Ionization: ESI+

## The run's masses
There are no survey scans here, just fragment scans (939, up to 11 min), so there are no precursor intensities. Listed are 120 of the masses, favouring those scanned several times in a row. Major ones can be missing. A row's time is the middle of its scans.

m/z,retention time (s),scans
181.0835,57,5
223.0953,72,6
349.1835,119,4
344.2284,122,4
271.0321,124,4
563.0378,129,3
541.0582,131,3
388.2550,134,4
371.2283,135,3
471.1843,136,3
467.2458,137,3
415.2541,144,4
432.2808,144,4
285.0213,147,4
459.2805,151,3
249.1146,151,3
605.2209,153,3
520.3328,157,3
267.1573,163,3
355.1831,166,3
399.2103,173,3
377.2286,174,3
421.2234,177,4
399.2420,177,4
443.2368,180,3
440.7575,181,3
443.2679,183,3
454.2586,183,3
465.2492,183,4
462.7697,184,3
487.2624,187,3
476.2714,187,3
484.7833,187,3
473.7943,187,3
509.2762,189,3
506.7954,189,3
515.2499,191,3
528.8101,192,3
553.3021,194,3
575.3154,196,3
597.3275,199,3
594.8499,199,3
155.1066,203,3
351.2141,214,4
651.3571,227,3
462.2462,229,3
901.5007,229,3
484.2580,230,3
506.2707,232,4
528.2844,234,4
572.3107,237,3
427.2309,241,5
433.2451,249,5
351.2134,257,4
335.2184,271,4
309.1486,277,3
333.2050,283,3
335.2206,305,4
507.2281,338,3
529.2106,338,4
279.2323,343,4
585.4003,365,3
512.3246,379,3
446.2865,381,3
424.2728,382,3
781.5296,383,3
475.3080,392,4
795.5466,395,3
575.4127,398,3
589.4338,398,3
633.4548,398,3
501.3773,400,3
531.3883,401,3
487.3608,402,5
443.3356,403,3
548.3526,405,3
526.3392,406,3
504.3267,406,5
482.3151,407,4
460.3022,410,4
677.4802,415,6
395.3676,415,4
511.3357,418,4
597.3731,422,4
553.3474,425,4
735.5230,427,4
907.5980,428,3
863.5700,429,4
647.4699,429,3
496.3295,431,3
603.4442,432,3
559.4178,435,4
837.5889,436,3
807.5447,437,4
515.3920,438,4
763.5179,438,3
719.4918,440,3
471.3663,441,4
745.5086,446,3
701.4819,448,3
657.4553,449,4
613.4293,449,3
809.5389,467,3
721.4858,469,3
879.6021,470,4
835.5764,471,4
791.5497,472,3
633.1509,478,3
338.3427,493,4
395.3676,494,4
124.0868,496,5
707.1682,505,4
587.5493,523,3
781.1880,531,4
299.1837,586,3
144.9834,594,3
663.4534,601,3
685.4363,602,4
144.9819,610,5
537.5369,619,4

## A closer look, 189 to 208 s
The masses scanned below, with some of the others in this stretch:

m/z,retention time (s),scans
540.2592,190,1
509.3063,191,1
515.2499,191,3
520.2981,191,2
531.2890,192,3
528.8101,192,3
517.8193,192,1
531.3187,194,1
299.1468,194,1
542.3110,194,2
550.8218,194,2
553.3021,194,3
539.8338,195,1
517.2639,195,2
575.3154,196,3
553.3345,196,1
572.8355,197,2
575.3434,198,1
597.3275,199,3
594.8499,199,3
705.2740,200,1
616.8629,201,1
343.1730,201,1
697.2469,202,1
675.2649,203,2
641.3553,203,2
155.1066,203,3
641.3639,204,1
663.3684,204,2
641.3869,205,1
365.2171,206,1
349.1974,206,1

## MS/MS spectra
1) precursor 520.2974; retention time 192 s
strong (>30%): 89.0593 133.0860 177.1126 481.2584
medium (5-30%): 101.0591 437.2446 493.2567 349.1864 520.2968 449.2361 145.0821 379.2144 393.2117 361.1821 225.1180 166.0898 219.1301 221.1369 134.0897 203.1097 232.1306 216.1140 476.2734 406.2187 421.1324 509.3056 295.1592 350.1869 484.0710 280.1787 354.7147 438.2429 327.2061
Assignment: By mass alone: 133.0860 C6H13O3+, 89.0593 C4H9O2+. No formula scored well. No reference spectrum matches.

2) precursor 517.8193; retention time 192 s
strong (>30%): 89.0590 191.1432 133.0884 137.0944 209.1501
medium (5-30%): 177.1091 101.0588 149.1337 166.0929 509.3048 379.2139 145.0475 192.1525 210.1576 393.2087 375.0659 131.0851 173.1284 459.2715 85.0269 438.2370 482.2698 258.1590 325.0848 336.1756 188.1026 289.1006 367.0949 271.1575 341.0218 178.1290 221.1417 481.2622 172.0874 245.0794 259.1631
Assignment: By mass alone: 173.1284 C8H17N2O2+, 131.0851 C10H11+, 89.0590 C4H9O2+. No formula scored well. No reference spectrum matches.

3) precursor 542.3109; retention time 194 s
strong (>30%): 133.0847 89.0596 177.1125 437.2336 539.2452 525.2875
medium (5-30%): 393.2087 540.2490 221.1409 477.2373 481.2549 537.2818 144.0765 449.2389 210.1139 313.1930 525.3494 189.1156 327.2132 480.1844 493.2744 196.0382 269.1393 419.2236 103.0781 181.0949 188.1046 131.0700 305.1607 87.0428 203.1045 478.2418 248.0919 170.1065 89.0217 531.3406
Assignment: By mass alone: 144.0765 C5H10N3O2+, 131.0700 C6H11O3+, 89.0596 C4H9O2+. Candidate ion formulas, none certain: C24H41FN7O6+ 0.19. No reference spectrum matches.

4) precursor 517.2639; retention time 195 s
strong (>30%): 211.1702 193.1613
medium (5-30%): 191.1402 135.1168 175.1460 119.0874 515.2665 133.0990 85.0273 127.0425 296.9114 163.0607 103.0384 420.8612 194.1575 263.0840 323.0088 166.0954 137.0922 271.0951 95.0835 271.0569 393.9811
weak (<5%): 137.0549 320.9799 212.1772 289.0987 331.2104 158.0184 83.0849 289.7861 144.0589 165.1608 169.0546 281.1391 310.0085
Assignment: Ion formula probably C25H41O11+.

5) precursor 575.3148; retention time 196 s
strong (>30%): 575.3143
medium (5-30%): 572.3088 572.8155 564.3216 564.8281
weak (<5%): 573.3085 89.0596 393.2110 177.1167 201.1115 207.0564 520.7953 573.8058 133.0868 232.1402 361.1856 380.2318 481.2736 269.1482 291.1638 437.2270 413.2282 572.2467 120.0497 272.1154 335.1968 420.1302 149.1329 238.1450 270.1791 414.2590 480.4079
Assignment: By mass alone: 149.1329 C11H17+, 89.0596 C4H9O2+. No formula scored well. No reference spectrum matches.

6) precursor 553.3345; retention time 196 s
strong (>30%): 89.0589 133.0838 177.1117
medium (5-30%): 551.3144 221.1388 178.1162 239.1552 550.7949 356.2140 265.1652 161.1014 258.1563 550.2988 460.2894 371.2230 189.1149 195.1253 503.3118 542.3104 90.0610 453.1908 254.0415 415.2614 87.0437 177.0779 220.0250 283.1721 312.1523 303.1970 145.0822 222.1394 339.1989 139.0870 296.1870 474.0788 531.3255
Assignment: By mass alone: 139.0870 C7H11N2O+, 89.0589 C4H9O2+, 87.0437 C4H7O2+. No formula scored well. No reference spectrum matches.

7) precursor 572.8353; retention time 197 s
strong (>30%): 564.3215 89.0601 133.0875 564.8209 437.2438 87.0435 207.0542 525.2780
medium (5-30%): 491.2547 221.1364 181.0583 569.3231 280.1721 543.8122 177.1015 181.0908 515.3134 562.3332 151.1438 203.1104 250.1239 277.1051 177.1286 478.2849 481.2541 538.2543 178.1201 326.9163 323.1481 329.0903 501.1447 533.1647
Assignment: By mass alone: 89.0601 C4H9O2+, 87.0435 C4H7O2+. No formula scored well. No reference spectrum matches.

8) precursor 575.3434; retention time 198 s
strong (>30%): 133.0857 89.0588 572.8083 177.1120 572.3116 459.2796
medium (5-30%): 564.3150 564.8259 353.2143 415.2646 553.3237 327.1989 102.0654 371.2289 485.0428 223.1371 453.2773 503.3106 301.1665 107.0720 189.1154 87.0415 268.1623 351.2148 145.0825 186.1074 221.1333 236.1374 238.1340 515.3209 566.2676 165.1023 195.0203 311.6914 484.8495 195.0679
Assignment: Ion formula probably C29H51O11+.

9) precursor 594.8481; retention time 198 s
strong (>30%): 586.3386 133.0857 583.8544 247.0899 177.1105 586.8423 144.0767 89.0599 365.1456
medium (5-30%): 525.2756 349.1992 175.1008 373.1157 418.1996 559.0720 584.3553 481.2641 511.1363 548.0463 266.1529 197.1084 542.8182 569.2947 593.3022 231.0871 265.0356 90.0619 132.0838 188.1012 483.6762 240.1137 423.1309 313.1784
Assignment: By mass alone: 144.0767 C5H10N3O2+, 133.0857 C6H13O3+, 89.0599 C4H9O2+. No formula scored well. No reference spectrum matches.

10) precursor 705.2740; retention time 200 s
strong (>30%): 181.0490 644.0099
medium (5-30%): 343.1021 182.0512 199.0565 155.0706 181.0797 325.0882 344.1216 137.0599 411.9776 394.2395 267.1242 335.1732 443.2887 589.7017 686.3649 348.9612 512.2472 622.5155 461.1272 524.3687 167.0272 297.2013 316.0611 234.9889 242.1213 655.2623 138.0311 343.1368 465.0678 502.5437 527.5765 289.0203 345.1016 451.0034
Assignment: Ion formula probably C35H45O15+. A better scan would help confirm this. Estimated probability 0.78.
Assigned peaks:
137.0599 = C8H9O2+
155.0706 = C8H11O3+
181.0490 = C9H9O4+
343.1021 = C15H19O9+
343.1368 = C16H23O8+
345.1016 = C11H21O12+
461.1272 = C19H25O13+

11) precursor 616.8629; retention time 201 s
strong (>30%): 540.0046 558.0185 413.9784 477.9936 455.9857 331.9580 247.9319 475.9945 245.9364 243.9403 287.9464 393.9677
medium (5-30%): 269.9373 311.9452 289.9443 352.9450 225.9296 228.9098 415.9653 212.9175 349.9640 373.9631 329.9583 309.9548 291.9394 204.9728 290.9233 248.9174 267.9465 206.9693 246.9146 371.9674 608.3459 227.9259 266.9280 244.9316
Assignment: Likely inorganic or metal-containing ion. Estimated probability 0.80.

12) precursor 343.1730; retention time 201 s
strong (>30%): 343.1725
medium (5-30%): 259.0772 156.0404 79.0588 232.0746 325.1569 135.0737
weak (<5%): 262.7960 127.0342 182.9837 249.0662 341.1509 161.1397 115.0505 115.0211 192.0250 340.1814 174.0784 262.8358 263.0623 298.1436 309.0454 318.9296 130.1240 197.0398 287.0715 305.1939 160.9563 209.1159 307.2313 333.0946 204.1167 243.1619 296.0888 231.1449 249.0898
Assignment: Ion formula C15H28NaO7+; adduct and structure open. Another ion of the same compound would help confirm this.

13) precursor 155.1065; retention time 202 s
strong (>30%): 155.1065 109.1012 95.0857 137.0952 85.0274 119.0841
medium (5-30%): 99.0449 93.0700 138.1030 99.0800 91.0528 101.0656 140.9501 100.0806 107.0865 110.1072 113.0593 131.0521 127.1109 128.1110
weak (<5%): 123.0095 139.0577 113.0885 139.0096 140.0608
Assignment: Ion C9H15O2+, likely [M+H]+ of C9H14O2; structure open. A better scan would help confirm this. Estimated probability 0.92.
Assigned peaks:
85.0274 = C4H5O2+
93.0700 = C7H9+
95.0857 = C7H11+
99.0800 = C6H11O+
109.1012 = C8H13+
113.0593 = C6H9O2+
127.1109 = C8H15O+
137.0952 = C9H13O+
155.1065 = C9H15O2+ precursor
Structure candidates for C9H14O2 [M+H]+, most likely first:
0.30 Octahydrocoumarin, trans-(-)-, O=C1CCC2CCCCC2O1
0.16 5-pent-1-enyloxolan-2-one, CCCC=CC1CCC(=O)O1
0.04 5-(3-methylbut-1-enyl)oxolan-2-one, CC(C)C=CC1CCC(=O)O1
0.03 5-(2,2-dimethylcyclopropyl)oxolan-2-one, CC1(C)CC1C1CCC(=O)O1
0.47 none of these

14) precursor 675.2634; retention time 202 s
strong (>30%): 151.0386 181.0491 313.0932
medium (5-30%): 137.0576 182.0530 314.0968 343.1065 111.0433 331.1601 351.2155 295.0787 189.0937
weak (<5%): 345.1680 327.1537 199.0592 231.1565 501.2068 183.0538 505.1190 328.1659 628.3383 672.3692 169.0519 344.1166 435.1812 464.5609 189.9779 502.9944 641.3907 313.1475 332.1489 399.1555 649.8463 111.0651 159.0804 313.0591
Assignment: Ion formula probably C34H43O14+. A better scan would help confirm this. Estimated probability 0.85.
Assigned peaks:
111.0433 = C6H7O2+
151.0386 = C8H7O3+
181.0491 = C9H9O4+
199.0592 = C9H11O5+
331.1601 = C12H27O10+
345.1680 = C20H25O5+
351.2155 = C20H31O5+
Structure candidates for C34H42O14 [M+H]+, most likely first:
0.15 COc1cc(CC(CO)C(CO)Cc2ccc(OC3OC(COC(=O)c4ccc(O)c(OC)c4)C(O)C(O)C3O)c(OC)c2)ccc1O
0.85 none of these

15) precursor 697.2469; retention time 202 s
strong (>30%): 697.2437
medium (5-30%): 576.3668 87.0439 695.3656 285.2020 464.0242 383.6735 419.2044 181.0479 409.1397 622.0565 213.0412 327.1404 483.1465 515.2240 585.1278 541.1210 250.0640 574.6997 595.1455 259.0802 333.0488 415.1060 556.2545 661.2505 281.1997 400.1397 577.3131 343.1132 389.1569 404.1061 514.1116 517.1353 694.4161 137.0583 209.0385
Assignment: Ion formula C34H42NaO14+; adduct and structure open. Another ion of the same compound would help confirm this.

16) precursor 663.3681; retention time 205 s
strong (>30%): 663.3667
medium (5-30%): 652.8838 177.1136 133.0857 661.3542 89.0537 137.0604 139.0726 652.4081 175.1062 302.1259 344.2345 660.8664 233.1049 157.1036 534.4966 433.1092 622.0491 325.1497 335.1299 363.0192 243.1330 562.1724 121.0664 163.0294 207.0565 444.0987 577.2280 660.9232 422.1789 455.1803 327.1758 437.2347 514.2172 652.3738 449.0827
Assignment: Ion formula probably C34H56NaO11+. Another ion of the same compound would help confirm this.

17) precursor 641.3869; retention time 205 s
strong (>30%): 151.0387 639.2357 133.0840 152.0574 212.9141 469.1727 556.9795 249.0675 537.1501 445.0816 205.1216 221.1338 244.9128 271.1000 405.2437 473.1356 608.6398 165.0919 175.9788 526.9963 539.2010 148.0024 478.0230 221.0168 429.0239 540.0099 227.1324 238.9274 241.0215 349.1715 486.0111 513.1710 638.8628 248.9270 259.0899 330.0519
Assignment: Ion formula probably C34H57O11+. A better scan would help confirm this. Some main peaks are unassigned, so the spectrum may be mixed.

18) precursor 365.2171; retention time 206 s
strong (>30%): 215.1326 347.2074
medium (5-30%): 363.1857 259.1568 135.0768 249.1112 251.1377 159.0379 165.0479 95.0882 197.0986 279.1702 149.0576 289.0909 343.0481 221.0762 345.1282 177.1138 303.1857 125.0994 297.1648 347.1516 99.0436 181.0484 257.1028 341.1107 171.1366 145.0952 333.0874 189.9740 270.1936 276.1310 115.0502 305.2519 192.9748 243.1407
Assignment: Ion formula C17H33O8+; adduct and structure open. A better scan would help confirm this. Some main peaks are unassigned, so the spectrum may be mixed.

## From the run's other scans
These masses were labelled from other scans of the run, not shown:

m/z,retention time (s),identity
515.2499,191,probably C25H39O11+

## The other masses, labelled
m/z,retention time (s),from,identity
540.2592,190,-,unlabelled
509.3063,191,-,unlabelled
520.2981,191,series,"likely an ethoxylated polymer, one of a series 44.026 Da apart in neutral mass"
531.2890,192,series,"likely an ethoxylated polymer, one of a series 44.026 Da apart in neutral mass"
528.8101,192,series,"likely an ethoxylated polymer, one of a series 44.026 Da apart in neutral mass"
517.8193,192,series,"likely an ethoxylated polymer, one of a series 44.026 Da apart in neutral mass"
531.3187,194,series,"likely an ethoxylated polymer, one of a series 44.026 Da apart in neutral mass"
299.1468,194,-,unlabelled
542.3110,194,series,"likely an ethoxylated polymer, one of a series 44.026 Da apart in neutral mass"
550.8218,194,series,"likely an ethoxylated polymer, one of a series 44.026 Da apart in neutral mass"
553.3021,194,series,"likely an ethoxylated polymer, one of a series 44.026 Da apart in neutral mass"
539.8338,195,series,"likely an ethoxylated polymer, one of a series 44.026 Da apart in neutral mass"
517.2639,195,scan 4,tentatively C25H41O11+
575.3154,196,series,"likely an ethoxylated polymer, one of a series 44.026 Da apart in neutral mass"
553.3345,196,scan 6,unlabelled
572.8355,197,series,"likely an ethoxylated polymer, one of a series 44.026 Da apart in neutral mass"
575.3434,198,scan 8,"tentatively C29H51O11+, in a PEG-type series, so probably a contaminant"
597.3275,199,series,"likely an ethoxylated polymer, one of a series 44.026 Da apart in neutral mass"
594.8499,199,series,"likely an ethoxylated polymer, one of a series 44.026 Da apart in neutral mass"
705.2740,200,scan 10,tentatively C35H45O15+
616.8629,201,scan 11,"probably an inorganic or metal-containing ion, in a PEG-type series, so probably a contaminant"
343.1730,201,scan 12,probably C15H28NaO7+
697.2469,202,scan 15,probably C34H42NaO14+
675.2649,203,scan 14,tentatively C34H43O14+
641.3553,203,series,"likely an ethoxylated polymer, one of a series 44.026 Da apart in neutral mass"
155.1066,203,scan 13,probably C9H14O2 [M+H]+
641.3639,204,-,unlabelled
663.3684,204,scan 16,tentatively C34H56NaO11+
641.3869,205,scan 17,tentatively C34H57O11+ (the spectrum may be mixed)
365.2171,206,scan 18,probably C17H33O8+ (the spectrum may be mixed)
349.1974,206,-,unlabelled